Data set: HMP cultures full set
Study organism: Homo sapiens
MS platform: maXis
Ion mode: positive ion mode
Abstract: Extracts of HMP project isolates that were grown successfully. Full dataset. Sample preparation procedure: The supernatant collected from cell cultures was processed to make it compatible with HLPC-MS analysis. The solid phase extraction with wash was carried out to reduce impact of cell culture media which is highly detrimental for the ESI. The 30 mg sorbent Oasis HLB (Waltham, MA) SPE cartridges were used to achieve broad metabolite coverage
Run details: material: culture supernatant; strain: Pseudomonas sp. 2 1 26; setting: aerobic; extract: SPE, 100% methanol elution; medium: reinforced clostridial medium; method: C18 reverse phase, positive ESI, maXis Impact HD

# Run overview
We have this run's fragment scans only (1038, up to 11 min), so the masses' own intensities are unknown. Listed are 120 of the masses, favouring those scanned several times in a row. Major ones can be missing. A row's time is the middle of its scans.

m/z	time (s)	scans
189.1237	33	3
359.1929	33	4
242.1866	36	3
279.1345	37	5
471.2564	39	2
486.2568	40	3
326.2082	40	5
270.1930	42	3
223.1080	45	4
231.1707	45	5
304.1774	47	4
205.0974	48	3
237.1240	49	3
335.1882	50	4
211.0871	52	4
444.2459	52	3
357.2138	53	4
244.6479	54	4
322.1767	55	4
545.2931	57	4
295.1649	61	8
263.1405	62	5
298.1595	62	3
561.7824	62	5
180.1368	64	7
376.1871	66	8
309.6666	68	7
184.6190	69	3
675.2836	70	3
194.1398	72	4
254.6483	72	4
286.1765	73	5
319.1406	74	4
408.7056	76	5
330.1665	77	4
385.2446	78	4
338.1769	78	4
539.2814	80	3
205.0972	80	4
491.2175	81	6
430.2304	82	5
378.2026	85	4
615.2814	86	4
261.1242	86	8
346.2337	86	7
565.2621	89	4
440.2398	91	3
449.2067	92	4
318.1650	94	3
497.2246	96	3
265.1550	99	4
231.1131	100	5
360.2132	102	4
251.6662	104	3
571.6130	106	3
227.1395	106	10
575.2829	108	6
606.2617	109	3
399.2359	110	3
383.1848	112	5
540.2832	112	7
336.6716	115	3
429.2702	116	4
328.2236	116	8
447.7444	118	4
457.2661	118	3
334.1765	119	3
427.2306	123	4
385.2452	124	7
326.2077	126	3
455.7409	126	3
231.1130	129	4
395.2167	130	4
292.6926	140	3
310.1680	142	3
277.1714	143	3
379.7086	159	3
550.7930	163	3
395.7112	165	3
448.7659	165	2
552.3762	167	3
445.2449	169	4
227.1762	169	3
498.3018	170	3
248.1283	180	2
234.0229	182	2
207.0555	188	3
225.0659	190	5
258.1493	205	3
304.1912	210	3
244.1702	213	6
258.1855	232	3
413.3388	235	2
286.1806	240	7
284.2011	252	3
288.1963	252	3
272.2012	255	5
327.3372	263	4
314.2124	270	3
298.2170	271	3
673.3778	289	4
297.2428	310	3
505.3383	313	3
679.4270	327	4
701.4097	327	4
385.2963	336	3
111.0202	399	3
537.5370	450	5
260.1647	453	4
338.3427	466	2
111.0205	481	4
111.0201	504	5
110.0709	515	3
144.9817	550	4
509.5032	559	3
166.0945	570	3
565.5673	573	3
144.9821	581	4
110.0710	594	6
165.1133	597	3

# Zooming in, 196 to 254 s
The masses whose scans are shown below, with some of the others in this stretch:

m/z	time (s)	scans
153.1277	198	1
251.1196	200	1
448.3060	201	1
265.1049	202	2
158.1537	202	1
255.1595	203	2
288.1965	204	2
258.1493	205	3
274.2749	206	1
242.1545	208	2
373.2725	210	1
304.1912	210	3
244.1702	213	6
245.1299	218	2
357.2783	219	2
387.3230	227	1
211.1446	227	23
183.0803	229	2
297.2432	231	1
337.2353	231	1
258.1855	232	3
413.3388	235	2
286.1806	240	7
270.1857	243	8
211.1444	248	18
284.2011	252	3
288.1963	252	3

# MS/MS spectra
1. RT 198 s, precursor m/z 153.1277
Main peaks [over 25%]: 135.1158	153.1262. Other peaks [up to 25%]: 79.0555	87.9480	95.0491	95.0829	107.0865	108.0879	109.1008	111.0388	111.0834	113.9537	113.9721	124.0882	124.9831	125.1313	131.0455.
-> Likely formula C10H16O ([M+H]+, ion C10H17O+).

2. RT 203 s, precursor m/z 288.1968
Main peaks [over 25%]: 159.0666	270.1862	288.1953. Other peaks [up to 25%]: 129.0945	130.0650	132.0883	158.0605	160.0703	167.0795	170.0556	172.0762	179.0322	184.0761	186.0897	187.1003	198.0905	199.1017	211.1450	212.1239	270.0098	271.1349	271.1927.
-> Tentative composition C18H26NO2+. This scan alone may not settle the call.

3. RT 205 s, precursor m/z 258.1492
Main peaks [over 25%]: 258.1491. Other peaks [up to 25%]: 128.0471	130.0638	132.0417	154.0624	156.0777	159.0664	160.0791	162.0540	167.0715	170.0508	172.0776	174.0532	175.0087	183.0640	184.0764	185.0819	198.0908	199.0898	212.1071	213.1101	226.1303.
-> Precursor loses C2H6O to 212.1071.

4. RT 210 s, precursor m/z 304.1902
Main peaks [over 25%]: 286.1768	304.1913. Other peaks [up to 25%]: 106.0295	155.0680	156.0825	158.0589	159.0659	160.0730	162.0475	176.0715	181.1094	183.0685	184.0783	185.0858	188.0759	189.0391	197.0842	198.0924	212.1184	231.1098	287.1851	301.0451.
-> The ion is C18H26NO3+. This scan alone may not settle the call.

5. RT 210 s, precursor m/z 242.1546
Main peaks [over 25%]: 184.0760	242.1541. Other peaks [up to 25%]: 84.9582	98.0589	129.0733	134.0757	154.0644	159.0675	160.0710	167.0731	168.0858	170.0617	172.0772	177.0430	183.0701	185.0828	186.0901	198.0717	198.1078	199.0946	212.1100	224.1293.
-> Tentative formulas, best first: C16H20NO+ 0.87. If right, neutral C16H19NO, [M+H]+.

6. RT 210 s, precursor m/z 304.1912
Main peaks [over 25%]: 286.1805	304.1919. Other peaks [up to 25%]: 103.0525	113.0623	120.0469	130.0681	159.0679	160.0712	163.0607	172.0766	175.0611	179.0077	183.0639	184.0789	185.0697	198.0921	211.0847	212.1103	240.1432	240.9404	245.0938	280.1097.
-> The ion is C18H26NO3+.
Peak assignments:
  304.1919 = C18H26NO3+ (precursor)
  286.1805 = C18H24NO2+ loss of H2O
  159.0679 = C10H9NO+•

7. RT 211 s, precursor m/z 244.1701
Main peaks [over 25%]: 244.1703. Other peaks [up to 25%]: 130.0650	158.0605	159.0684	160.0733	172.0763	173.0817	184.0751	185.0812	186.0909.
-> Best structure, with high confidence: HHQ, CCCCCCCc1cc(=O)c2ccccc2[nH]1 (C16H21NO, [M+H]+). Class: Quinolines and derivatives.
Possible structures for C16H21NO [M+H]+ (probability):
  HHQ, CCCCCCCc1cc(=O)c2ccccc2[nH]1: 100%
  none of these: 0%
Peak assignments:
  244.1703 = C16H22NO+ (precursor)
  172.0763 = C11H10NO+ from *CCc1cc(=O)c2ccccc2[nH]1
  159.0684 = C10H9NO+•
  158.0605 = C10H8NO+ from *Cc1cc(=O)c2ccccc2[nH]1
  130.0650 = C9H8N+

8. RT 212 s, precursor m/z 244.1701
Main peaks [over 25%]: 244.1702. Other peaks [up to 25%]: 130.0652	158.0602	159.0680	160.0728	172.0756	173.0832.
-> C16H21NO, seen as [M+H]+. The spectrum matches HHQ, c1(CCCCCCC)cc(=O)c2ccccc2[nH]1 (MSI level 2). Compound class: Organoheterocyclic compounds > Quinolines and derivatives.
Peak assignments:
  244.1702 = C16H22NO+ (precursor)
  172.0756 = C11H10NO+ from *CCc1cc(=O)c2ccccc2[nH]1
  159.0680 = C10H9NO+•
  158.0602 = C10H8NO+ from *Cc1cc(=O)c2ccccc2[nH]1
  130.0652 = C9H8N+

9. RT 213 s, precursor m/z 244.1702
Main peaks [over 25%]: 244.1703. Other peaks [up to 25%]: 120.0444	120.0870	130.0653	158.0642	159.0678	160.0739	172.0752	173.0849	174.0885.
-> Best structure, with high confidence: HHQ, CCCCCCCc1cc(=O)c2ccccc2[nH]1 (C16H21NO, [M+H]+). Class: Quinolines and derivatives.
Possible structures for C16H21NO [M+H]+ (probability):
  HHQ, CCCCCCCc1cc(=O)c2ccccc2[nH]1: 100%
  none of these: 0%
Peak assignments:
  244.1703 = C16H22NO+ (precursor)
  172.0752 = C11H10NO+ from *CCc1cc(=O)c2ccccc2[nH]1
  159.0678 = C10H9NO+•
  130.0653 = C9H8N+

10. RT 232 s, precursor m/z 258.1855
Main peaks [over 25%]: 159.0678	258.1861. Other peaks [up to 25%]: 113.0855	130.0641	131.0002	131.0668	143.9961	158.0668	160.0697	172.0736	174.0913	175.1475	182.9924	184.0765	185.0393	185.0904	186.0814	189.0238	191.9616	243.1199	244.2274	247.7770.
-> Likely formula C17H23NO ([M+H]+, ion C17H24NO+).

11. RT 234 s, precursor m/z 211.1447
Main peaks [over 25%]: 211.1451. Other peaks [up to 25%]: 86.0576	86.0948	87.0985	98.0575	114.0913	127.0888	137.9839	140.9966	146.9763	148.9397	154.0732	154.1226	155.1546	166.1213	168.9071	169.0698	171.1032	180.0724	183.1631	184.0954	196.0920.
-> The ion is C11H19N2O2+. This scan alone may not settle the call.

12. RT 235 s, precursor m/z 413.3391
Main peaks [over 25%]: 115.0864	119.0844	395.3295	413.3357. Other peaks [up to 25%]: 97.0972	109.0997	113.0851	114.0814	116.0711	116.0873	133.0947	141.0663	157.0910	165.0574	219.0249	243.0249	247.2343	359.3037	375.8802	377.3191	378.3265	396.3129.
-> Likely formula C23H44N2O4 ([M+H]+, ion C23H45N2O4+).

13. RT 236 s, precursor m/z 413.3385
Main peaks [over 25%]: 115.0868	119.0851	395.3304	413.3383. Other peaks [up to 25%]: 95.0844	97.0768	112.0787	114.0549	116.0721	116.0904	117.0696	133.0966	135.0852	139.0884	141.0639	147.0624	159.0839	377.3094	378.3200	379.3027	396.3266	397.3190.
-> Likely formula C23H44N2O4 ([M+H]+, ion C23H45N2O4+). This scan alone may not settle the call.
Peak assignments:
  413.3383 = C23H45N2O4+ (precursor)
  133.0966 = C5H13N2O2+
  119.0851 = C9H11+
  115.0868 = C5H11N2O+
  97.0768 = C5H9N2+

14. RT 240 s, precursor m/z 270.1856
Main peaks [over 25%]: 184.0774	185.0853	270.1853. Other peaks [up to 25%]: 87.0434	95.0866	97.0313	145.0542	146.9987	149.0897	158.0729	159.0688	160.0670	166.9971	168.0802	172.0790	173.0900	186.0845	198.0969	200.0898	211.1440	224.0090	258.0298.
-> Likely formula C18H23NO ([M+H]+, ion C18H24NO+).

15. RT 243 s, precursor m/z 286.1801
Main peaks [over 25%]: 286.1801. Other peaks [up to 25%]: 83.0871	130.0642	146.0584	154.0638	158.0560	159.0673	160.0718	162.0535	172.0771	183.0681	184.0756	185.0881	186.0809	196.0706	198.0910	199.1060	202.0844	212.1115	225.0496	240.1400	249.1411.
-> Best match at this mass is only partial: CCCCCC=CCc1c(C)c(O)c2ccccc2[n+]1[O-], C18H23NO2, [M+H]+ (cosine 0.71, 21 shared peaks). Tentative formulas, best first: C18H24NO2+ 0.52. If right, neutral C18H23NO2, [M+H]+. Assuming C18H24NO2+: fragments: 198.0910 C13H12NO+, 184.0756 C12H10NO+, 130.0642 C9H8N+.

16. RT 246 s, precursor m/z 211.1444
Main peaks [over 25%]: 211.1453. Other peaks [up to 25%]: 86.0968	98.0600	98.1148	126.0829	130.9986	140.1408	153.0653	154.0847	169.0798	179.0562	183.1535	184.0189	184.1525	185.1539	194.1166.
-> Likely formula C11H18N2O2 ([M+H]+, ion C11H19N2O2+).

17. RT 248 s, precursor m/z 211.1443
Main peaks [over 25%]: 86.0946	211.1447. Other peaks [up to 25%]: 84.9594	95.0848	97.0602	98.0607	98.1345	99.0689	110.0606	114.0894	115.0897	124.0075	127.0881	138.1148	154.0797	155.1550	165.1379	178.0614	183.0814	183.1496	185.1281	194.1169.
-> The ion is C11H19N2O2+.

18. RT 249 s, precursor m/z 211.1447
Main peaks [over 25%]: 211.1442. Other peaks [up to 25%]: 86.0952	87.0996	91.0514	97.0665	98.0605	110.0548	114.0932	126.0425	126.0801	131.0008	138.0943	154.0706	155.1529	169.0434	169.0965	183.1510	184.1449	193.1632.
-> Tentatively Cyclo(proline-leucine), CC(C)CC1NC(=O)C2CCCN2C1=O or a related isomer (C11H18N2O2, [M+H]+).

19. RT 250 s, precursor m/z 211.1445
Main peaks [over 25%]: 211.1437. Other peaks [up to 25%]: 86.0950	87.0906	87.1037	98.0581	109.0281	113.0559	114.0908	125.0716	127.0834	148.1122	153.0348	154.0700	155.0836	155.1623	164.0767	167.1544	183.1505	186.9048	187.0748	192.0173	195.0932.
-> The ion is C11H19N2O2+.

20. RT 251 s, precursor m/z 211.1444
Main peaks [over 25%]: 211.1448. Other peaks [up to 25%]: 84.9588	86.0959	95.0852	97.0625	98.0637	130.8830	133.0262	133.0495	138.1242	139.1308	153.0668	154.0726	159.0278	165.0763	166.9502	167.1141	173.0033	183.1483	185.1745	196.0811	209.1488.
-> Tentatively Cyclo(proline-leucine), CC(C)CC1NC(=O)C2CCCN2C1=O or a related isomer (C11H18N2O2, [M+H]+).

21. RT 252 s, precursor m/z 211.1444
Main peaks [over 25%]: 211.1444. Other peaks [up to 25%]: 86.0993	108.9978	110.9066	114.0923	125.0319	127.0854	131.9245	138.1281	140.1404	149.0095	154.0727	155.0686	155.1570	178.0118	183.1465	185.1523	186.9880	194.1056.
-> The ion is C11H19N2O2+.

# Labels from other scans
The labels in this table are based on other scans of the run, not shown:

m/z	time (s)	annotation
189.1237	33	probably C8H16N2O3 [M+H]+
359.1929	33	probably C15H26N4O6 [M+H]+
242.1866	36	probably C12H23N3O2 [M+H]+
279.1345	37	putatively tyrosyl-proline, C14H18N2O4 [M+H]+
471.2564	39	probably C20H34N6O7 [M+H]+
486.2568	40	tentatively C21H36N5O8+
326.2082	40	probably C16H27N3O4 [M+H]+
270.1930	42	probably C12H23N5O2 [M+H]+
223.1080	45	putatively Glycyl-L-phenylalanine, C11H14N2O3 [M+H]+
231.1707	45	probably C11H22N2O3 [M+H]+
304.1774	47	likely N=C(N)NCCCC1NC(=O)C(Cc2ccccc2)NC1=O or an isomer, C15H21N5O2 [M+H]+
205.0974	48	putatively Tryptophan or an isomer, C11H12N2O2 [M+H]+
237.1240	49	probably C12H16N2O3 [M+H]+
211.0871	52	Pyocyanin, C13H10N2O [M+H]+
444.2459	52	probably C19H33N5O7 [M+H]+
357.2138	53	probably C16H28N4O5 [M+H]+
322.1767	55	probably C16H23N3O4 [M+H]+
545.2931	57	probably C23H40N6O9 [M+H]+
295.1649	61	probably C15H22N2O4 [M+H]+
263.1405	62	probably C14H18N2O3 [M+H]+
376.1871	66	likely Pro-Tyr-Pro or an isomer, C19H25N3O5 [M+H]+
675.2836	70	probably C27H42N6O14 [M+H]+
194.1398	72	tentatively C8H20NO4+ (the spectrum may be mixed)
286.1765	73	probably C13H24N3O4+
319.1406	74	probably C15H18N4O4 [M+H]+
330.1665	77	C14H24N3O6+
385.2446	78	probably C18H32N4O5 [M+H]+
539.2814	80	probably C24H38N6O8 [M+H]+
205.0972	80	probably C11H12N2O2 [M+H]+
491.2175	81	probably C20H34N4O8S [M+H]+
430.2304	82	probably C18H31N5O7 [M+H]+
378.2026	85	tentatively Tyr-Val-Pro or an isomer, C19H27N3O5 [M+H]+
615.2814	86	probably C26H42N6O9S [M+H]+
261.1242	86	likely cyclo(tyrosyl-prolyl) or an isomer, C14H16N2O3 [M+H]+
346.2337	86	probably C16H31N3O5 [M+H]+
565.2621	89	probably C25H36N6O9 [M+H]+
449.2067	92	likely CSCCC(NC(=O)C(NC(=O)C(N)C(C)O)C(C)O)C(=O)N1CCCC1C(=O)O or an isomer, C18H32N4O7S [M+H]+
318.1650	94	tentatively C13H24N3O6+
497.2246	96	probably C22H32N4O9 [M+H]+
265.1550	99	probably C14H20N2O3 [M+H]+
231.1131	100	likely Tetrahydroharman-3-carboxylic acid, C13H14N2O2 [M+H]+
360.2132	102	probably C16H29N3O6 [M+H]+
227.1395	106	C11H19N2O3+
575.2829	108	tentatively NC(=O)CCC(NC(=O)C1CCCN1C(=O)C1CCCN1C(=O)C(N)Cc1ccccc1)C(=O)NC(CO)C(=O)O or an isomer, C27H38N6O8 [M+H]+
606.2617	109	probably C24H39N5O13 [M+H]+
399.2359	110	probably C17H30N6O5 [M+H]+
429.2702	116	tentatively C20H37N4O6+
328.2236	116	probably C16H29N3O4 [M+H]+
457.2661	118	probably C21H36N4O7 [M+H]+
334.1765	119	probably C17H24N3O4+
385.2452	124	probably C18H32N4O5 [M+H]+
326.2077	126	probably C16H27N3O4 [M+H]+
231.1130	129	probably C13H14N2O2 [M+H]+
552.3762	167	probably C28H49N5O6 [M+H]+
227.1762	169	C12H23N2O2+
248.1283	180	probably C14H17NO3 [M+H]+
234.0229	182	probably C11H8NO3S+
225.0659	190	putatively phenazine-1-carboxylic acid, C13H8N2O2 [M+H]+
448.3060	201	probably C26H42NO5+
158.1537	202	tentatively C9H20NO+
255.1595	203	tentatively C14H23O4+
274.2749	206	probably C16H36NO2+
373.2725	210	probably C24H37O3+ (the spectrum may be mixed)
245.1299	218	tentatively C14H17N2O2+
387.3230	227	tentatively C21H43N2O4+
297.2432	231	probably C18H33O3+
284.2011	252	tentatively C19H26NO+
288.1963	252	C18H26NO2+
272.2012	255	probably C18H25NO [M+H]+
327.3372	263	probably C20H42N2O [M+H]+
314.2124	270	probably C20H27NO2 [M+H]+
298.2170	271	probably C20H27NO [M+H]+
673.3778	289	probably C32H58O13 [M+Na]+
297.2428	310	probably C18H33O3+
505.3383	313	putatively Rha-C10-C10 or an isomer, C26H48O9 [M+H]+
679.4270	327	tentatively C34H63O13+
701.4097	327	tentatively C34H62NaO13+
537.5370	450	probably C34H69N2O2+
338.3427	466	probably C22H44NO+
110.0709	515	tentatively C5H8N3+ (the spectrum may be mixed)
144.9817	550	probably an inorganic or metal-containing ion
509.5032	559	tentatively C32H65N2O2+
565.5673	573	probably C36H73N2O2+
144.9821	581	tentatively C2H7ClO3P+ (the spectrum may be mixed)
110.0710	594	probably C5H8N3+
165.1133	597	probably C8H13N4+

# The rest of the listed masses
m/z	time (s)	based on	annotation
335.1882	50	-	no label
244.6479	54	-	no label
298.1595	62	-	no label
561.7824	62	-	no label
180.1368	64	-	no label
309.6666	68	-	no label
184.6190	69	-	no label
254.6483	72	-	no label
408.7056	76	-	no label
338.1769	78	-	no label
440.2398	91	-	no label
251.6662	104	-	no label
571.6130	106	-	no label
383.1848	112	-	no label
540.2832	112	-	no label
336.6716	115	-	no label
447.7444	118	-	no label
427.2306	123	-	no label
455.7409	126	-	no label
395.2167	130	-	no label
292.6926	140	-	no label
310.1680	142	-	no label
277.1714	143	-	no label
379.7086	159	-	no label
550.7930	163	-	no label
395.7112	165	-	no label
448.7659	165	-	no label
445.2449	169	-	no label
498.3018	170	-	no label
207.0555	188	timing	probably [M+H-H2O]+ of the molecule that gives 225.0659 (putatively phenazine-1-carboxylic acid)
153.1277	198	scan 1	probably C10H16O [M+H]+
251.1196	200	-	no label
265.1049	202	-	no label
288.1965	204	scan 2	tentatively C18H26NO2+
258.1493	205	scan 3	no label
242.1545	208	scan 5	no label
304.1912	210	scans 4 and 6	probably C18H26NO3+
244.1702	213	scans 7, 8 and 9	HHQ, C16H21NO [M+H]+
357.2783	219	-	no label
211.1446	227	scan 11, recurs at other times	probably C11H19N2O2+ (perhaps background, or a peak's tail)
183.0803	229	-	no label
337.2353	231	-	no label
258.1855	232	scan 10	probably C17H23NO [M+H]+
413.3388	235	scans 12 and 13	probably C23H44N2O4 [M+H]+
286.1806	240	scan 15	no label
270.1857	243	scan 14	probably C18H23NO [M+H]+
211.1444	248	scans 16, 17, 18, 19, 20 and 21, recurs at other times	tentatively Cyclo(proline-leucine) or an isomer, C11H18N2O2 [M+H]+ (perhaps background, or a peak's tail)
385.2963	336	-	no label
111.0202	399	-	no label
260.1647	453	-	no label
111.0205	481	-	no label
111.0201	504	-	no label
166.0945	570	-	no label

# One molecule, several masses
- At 190 s, 2 masses probably come from one molecule, putatively phenazine-1-carboxylic acid (C13H8N2O2): 225.0659 [M+H]+ and 207.0555 [M+H-H2O]+.